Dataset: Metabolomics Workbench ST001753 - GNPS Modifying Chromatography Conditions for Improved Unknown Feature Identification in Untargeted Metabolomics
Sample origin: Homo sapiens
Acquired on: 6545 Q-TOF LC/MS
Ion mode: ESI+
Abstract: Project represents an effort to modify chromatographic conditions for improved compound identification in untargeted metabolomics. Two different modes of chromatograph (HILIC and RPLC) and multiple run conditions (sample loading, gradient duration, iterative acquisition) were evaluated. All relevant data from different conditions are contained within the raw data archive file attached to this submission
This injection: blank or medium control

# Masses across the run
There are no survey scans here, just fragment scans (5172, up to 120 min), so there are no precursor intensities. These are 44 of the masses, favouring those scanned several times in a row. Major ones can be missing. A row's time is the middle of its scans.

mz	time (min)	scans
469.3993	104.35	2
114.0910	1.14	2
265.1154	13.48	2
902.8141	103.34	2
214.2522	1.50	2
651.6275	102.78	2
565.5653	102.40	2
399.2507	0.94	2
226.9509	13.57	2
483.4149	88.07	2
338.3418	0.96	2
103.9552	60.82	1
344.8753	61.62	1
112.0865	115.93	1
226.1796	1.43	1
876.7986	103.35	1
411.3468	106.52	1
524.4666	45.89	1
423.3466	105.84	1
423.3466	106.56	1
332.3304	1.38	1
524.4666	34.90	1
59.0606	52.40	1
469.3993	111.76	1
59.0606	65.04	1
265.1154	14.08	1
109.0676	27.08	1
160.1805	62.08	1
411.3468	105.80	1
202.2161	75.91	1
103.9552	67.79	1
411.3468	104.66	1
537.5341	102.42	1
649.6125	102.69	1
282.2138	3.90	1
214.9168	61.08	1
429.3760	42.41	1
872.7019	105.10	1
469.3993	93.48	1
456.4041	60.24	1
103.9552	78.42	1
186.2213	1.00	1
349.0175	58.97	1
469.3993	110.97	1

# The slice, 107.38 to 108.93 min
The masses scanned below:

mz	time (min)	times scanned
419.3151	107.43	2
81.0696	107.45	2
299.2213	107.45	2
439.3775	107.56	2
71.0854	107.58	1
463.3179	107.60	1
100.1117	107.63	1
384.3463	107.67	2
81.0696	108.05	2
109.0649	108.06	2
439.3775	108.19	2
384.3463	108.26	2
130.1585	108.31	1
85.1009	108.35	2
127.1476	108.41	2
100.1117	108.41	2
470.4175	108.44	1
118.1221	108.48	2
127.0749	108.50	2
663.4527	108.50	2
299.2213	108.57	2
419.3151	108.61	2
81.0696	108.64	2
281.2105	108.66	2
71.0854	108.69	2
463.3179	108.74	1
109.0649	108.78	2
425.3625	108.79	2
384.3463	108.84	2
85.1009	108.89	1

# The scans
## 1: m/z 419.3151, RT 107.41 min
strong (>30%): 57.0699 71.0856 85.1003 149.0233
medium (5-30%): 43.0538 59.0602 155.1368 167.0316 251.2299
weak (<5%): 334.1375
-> Putatively Bis(3,5,5-trimethylhexyl) phthalate (C26H42O4, [M+H]+): c1ccc(C(=O)OCCC(C)CC(C)(C)C)c(C(=O)OCCC(C)CC(C)(C)C)c1 Alternative with the same formula: Maxacalcitol (C=C1C(=CC=C2CCCC3(C)C2CCC3C(C)OCCC(C)(C)O)CC(O)CC1O).

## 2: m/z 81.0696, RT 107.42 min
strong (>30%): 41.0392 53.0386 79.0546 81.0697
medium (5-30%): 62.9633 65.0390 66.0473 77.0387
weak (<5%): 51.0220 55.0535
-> Fragments: 65.0390 C5H5+, 53.0386 C4H5+, 41.0392 C3H5+. Ion formula probably C6H9+. (p = 0.73)

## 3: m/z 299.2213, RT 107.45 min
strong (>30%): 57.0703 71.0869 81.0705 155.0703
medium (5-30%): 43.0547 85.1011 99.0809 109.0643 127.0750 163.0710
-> Fragment formulas: 155.0703 C8H11O3+, 127.0750 C7H11O2+, 109.0643 C7H9O+, 85.1011 C6H13+, 81.0705 C6H9+, 57.0703 C4H9+. Ion C17H31O4+, likely [M+H]+ of C17H30O4; structure open. (p = 0.98).
Possible structures for C17H30O4 [M+H]+ (probability):
  2-(7-methyloctoxycarbonyl)cyclohexane-1-carboxylic acid, CC(C)CCCCCCOC(=O)C1CCCCC1C(=O)O (in silico): 0.07
  Mono-isononyl-cyclohexane-1,2-dicarboxylate, CCCCC(C)CCCOC(=O)C1CCCCC1C(=O)O: 0.05
  not listed: 0.88

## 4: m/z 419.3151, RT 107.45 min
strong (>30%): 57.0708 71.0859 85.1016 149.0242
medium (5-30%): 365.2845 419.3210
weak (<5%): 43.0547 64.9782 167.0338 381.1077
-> Assigned product ions: 149.0242 C8H5O3+, 71.0859 C5H11+. [M+H]+ of Bis(3,5,5-trimethylhexyl) phthalate (C26H42O4); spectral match. CC(CCOC(=O)c1ccccc1C(=O)OCCC(C)CC(C)(C)C)CC(C)(C)C Isomers are not excluded.

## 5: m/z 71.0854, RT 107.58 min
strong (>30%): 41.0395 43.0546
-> Mass differences fit C2H4 to 43.0546. Ion formula C5H11+; adduct and structure open. Possibly formed in the source. (p = 1.00)

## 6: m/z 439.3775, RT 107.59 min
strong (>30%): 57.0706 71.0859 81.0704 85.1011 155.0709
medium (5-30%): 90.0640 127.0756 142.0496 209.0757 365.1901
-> Ion C27H51O4+, likely [M+H]+ of C27H50O4; structure open. (p = 0.97). Class: Fatty Acyls.
Possible structures for C27H50O4 [M+H]+ (probability):
  CC(C)CCCCCCCOC(=O)C1CCCCC1C(=O)OCCCCCCC(C)C (in silico): 0.10
  CC(C)CCCCCCCCOC(=O)C1CCCCC1C(=O)OCCCCCC(C)C: 0.08
  CC(C)CCCCCCCCCOC(=O)C1CCCCC1C(=O)OCCCCC(C)C: 0.07
  CC(C)CCCCCCCCCCOC(=O)C1CCCCC1C(=O)OCCCC(C)C: 0.05
  CCCCCCCOC(=O)C1CCCCC1C(=O)OCCCCCCCCCC(C)C: 0.03
  not listed: 0.67

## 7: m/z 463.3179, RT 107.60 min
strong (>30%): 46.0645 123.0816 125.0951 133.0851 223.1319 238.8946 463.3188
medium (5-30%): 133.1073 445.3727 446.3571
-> Ion formula C26H48KO4+; adduct and structure open. This ion alone may not settle the call.

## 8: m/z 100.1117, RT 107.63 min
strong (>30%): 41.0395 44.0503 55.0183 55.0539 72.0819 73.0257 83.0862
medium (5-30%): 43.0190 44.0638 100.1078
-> Mass differences fit NH3 to 83.0862, C2H7N to 55.0539, C4H8 to 44.0503. Ion C6H14N+, likely [M+H]+ of C6H13N; structure open. (p = 0.84)

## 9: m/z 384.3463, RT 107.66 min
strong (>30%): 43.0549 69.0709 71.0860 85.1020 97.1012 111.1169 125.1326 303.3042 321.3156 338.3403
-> Assigned ions: 321.3156 C22H41O+, 97.1012 C7H13+. Ion C23H46NO3+, likely [M+H]+ of C23H45NO3; structure open. (p = 0.94)

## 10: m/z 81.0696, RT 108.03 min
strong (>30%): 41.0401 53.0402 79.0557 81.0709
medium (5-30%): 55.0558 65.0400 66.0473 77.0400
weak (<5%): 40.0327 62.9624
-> Ion formula probably C6H9+. Possibly formed in the source. Much of the strong signal is not assigned to this ion.

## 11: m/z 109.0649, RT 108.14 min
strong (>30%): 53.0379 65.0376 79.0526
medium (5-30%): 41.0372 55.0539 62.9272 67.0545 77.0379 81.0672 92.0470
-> Mass differences fit CH4O to 77.0379, C2H2O to 67.0545. Ion C7H9O+, likely [M+H]+ of C7H8O; structure open. A better scan would help confirm this. (p = 0.76)

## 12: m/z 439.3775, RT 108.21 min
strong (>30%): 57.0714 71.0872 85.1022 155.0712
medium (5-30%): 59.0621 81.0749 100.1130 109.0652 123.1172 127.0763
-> Peaks explained: 155.0712 C8H11O3+, 85.1022 C6H13+. Ion C27H51O4+, likely [M+H]+ of C27H50O4; structure open. (p = 0.96). Class: Fatty Acyls.
Possible structures for C27H50O4 [M+H]+ (probability):
  CC(C)CCCCCCCOC(=O)C1CCCCC1C(=O)OCCCCCCC(C)C (in silico): 0.10
  CC(C)CCCCCCCCOC(=O)C1CCCCC1C(=O)OCCCCCC(C)C: 0.08
  CC(C)CCCCCCCCCOC(=O)C1CCCCC1C(=O)OCCCCC(C)C: 0.07
  CC(C)CCCCCCCCCCOC(=O)C1CCCCC1C(=O)OCCCC(C)C: 0.05
  CCCCCCCOC(=O)C1CCCCC1C(=O)OCCCCCCCCCC(C)C: 0.03
  not listed: 0.67

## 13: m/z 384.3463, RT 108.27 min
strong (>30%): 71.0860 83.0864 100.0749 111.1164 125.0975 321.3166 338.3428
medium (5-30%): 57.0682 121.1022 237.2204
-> Ion C23H46NO3+, likely [M+H]+ of C23H45NO3; structure open. (p = 0.93).
Possible structures for C23H45NO3 [M+H]+ (probability):
  23-amino-23-oxotricosanoic acid, NC(=O)CCCCCCCCCCCCCCCCCCCCCC(=O)O: 0.42
  not listed: 0.58

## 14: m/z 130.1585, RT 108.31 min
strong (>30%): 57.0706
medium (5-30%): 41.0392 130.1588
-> Ion formula C8H20N+; adduct and structure open. (p = 1.00) Class: Organonitrogen compounds.

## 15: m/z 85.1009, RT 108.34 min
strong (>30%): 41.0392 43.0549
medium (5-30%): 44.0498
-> Mass differences fit C3H6 to 43.0549. Ion formula C6H13+; adduct and structure open. (p = 1.00)

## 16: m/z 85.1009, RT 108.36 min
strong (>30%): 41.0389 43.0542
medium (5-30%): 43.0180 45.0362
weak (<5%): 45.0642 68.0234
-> Assigned product ions: 43.0542 C3H7+, 41.0389 C3H5+. Ion formula C6H13+; adduct and structure open. (p = 0.92).
Possible structures for C6H12 [M+H]+ (probability):
  4-Methyl-1-pentene, C=CCC(C)C: 0.15
  not listed: 0.85

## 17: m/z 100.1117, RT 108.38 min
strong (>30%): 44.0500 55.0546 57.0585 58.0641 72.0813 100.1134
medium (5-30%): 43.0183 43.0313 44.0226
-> Mass differences fit C2H4 to 72.0813, C3H6 to 58.0641, C2H7N to 55.0546, C4H8 to 44.0500. Ion C6H14N+, likely [M+H]+ of C6H13N; structure open. A better scan would help confirm this. (p = 0.83)

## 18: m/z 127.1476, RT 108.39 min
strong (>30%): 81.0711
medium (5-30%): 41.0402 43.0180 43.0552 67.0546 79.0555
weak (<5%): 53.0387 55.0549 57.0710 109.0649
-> Ion formula C9H19+; adduct and structure open. Much of the strong signal is not assigned to this ion.

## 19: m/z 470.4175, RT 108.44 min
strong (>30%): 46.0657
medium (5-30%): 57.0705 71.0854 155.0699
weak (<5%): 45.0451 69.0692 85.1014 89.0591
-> Fragments with one fitting formula: 71.0854 C5H11+, 57.0705 C4H9+, 46.0657 C2H8N+. Candidate ion formulas, none certain: C28H56NO4+ 0.55. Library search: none.

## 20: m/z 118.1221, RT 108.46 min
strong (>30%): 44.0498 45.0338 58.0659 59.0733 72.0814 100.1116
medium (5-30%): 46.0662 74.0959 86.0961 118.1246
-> [M+H]+, C6H15NO, CCN(CC)CCO, N,N-Diethylethanolamine [level 2]. (Organic nitrogen compounds > Organonitrogen compounds)

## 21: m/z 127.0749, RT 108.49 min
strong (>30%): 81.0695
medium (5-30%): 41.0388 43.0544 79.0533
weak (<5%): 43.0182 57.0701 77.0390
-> Ion formula C7H11O2+; adduct and structure open. (p = 1.00)

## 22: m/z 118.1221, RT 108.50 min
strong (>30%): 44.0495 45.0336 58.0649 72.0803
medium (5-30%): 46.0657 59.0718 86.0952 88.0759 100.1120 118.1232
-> Peaks explained: 72.0803 C4H10N+, 44.0495 C2H6N+. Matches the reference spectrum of N,N-Diethylethanolamine. Formula C6H15NO, ion [M+H]+, structure CCN(CC)CCO. Belongs to Organic nitrogen compounds > Organonitrogen compounds.

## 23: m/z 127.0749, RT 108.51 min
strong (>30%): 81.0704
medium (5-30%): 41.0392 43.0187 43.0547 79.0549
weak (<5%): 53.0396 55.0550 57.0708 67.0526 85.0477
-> Ion formula C7H11O2+; adduct and structure open. (p = 1.00)

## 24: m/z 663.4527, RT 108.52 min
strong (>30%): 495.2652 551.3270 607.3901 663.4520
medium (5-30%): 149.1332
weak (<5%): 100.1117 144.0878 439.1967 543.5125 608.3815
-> Mass differences fit C4H8 to 607.3901. [M+H]+ of C42H63O4P, probably Tris(2,4-di-tert-butylphenyl)phosphate, CC(C)(C)c1ccc(OP(=O)(Oc2ccc(C(C)(C)C)cc2C(C)(C)C)Oc2ccc(C(C)(C)C)cc2C(C)(C)C)c(C(C)(C)C)c1. (p = 0.76). Class: Organic phosphoric acids and derivatives.
Possible structures for C42H63O4P [M+H]+ (probability):
  Tris(2,4-di-tert-butylphenyl)phosphate, CC(C)(C)c1ccc(OP(=O)(Oc2ccc(C(C)(C)C)cc2C(C)(C)C)Oc2ccc(C(C)(C)C)cc2C(C)(C)C)c(C(C)(C)C)c1: 0.76
  not listed: 0.24

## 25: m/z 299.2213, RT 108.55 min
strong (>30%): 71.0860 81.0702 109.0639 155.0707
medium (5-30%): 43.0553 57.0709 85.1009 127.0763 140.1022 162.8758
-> Ion C17H31O4+, likely [M+H]+ of C17H30O4; structure open. (p = 0.99).
Possible structures for C17H30O4 [M+H]+ (probability):
  2-(7-methyloctoxycarbonyl)cyclohexane-1-carboxylic acid, CC(C)CCCCCCOC(=O)C1CCCCC1C(=O)O (in silico): 0.07
  Mono-isononyl-cyclohexane-1,2-dicarboxylate, CCCCC(C)CCCOC(=O)C1CCCCC1C(=O)O: 0.05
  not listed: 0.88

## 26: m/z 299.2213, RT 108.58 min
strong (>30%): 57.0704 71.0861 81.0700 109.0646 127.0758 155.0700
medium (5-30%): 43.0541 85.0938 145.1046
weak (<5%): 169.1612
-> Fragments: 155.0700 C8H11O3+, 81.0700 C6H9+, 57.0704 C4H9+. Ion C17H31O4+, likely [M+H]+ of C17H30O4; structure open. (p = 0.99).
Possible structures for C17H30O4 [M+H]+ (probability):
  2-(7-methyloctoxycarbonyl)cyclohexane-1-carboxylic acid, CC(C)CCCCCCOC(=O)C1CCCCC1C(=O)O (in silico): 0.07
  Mono-isononyl-cyclohexane-1,2-dicarboxylate, CCCCC(C)CCCOC(=O)C1CCCCC1C(=O)O: 0.05
  not listed: 0.88

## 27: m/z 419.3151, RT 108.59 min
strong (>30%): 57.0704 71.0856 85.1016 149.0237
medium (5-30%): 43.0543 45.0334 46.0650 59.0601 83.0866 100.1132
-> Level 2: Bis(3,5,5-trimethylhexyl) phthalate | C26H42O4 | [M+H]+ | CC(CCOC(=O)c1ccccc1C(=O)OCCC(C)CC(C)(C)C)CC(C)(C)C A positional isomer or stereoisomer could give the same spectrum.

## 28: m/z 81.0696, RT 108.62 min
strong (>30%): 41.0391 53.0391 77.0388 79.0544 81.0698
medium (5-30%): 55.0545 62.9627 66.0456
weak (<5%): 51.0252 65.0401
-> Assigned ions: 53.0391 C4H5+, 41.0391 C3H5+. Ion formula probably C6H9+. Possibly formed in the source. (p = 0.73)

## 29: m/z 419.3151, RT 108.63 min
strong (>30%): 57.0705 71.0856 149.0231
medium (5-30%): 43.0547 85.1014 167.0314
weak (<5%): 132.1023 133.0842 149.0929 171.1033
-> C26H42O4, seen as [M+H]+. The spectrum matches Bis(3,5,5-trimethylhexyl) phthalate, CC(CCOC(=O)c1ccccc1C(=O)OCCC(C)CC(C)(C)C)CC(C)(C)C (MSI level 2). Alternative with the same formula: Maxacalcitol (C=C1C(=CC=C2CCCC3(C)C2CCC3C(C)OCCC(C)(C)O)CC(O)CC1O).

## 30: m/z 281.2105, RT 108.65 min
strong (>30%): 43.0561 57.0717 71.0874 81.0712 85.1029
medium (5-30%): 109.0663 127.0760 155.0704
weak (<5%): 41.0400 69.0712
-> Ion formula C17H29O3+; adduct and structure open. This ion alone may not settle the call. Much of the strong signal is not assigned to this ion.

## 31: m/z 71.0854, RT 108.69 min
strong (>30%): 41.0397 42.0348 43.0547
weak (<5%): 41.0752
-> Mass differences fit C2H4 to 43.0547. Fragments: 43.0547 C3H7+, 41.0397 C3H5+. Ion formula C5H11+; adduct and structure open. (p = 0.99)

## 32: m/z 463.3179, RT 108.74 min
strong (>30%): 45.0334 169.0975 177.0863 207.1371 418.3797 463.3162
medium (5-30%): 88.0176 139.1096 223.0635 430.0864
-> Ion formula C26H48KO4+; adduct and structure open. This ion alone may not settle the call.

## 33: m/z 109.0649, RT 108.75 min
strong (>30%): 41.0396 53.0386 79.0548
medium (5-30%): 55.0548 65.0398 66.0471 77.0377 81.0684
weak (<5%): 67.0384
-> Ion formula probably C7H9O+. (p = 0.87)

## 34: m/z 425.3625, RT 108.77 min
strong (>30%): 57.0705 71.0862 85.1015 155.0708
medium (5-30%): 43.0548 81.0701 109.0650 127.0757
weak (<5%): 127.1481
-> DINCH, C26H48O4, [M+H]+, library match (level 2). SMILES CC(C)CCCCCCOC(=O)C1CCCCC1C(=O)OCCCCCCC(C)C

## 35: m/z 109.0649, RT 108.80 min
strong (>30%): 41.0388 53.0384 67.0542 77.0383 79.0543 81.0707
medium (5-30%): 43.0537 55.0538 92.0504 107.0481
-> Assigned product ions: 79.0543 C6H7+, 53.0384 C4H5+, 41.0388 C3H5+. Ion formula C7H9O+; adduct and structure open. (p = 0.91)

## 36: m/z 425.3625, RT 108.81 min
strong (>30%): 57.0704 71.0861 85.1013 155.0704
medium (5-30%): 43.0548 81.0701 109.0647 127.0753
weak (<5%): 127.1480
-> C26H48O4, seen as [M+H]+. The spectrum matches DINCH, CC(C)CCCCCCOC(=O)C1CCCCC1C(=O)OCCCCCCC(C)C (MSI level 2).

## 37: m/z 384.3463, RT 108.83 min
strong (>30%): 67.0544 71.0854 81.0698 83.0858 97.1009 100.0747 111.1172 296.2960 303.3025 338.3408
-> Ion C23H46NO3+, likely [M+H]+ of C23H45NO3; structure open. (p = 0.95).
Possible structures for C23H45NO3 [M+H]+ (probability):
  23-amino-23-oxotricosanoic acid, NC(=O)CCCCCCCCCCCCCCCCCCCCCC(=O)O: 0.15
  not listed: 0.85

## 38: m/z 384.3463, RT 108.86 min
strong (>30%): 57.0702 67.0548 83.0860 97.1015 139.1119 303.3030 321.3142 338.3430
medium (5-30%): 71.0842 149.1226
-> Ion C23H46NO3+, likely [M+H]+ of C23H45NO3; structure open. (p = 0.94)

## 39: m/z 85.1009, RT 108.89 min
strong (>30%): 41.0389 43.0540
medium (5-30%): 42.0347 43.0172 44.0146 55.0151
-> Peaks explained: 43.0540 C3H7+, 41.0389 C3H5+. Ion formula C6H13+; adduct and structure open. (p = 0.92)

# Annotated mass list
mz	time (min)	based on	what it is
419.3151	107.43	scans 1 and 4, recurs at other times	putatively Bis(3,5,5-trimethylhexyl) phthalate or an isomer, C26H42O4 [M+H]+, usually a lab contaminant (perhaps background, or a peak's tail)
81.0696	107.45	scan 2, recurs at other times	tentatively C6H9+ (perhaps background, or a peak's tail)
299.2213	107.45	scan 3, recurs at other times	probably C17H30O4 [M+H]+ (perhaps background, or a peak's tail)
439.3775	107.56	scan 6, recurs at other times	probably C27H50O4 [M+H]+ (perhaps background, or a peak's tail)
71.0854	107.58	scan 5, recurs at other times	C5H11+ (perhaps background, or a peak's tail)
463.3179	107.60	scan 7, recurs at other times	probably C26H48KO4+ (perhaps background, or a peak's tail)
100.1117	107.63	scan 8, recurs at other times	probably C6H13N [M+H]+ (perhaps background, or a peak's tail)
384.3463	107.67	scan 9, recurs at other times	probably C23H45NO3 [M+H]+ (perhaps background, or a peak's tail)
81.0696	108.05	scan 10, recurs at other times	tentatively C6H9+ (the spectrum may be mixed) (perhaps background, or a peak's tail)
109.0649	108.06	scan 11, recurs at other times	probably C7H8O [M+H]+ (perhaps background, or a peak's tail)
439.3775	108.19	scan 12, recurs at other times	probably C27H50O4 [M+H]+ (perhaps background, or a peak's tail)
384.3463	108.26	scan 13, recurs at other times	probably C23H45NO3 [M+H]+ (perhaps background, or a peak's tail)
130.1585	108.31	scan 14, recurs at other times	C8H20N+ (perhaps background, or a peak's tail)
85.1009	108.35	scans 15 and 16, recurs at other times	C6H13+ (perhaps background, or a peak's tail)
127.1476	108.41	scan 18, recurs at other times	probably C9H19+ (the spectrum may be mixed) (perhaps background, or a peak's tail)
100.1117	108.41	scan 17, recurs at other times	probably C6H13N [M+H]+ (perhaps background, or a peak's tail)
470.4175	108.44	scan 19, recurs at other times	not assigned (perhaps background, or a peak's tail)
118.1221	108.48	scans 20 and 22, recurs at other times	putatively N,N-Diethylethanolamine, C6H15NO [M+H]+, usually a lab contaminant (perhaps background, or a peak's tail)
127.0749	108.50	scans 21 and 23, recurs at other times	C7H11O2+ (perhaps background, or a peak's tail)
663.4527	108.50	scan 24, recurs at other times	likely Tris(2,4-di-tert-butylphenyl)phosphate, C42H63O4P [M+H]+, usually a lab contaminant (perhaps background, or a peak's tail)
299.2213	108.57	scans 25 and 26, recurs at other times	probably C17H30O4 [M+H]+ (perhaps background, or a peak's tail)
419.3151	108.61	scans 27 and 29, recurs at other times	putatively Bis(3,5,5-trimethylhexyl) phthalate or an isomer, C26H42O4 [M+H]+, usually a lab contaminant (perhaps background, or a peak's tail)
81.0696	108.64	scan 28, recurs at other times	tentatively C6H9+ (perhaps background, or a peak's tail)
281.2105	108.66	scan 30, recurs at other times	probably C17H29O3+ (the spectrum may be mixed) (perhaps background, or a peak's tail)
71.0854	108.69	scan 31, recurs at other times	C5H11+ (perhaps background, or a peak's tail)
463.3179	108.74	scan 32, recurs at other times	probably C26H48KO4+ (perhaps background, or a peak's tail)
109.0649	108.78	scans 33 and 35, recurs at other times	tentatively C7H9O+ (perhaps background, or a peak's tail)
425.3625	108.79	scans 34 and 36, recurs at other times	putatively DINCH, C26H48O4 [M+H]+, usually a lab contaminant (perhaps background, or a peak's tail)
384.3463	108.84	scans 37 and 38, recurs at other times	probably C23H45NO3 [M+H]+ (perhaps background, or a peak's tail)
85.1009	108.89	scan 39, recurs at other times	C6H13+ (perhaps background, or a peak's tail)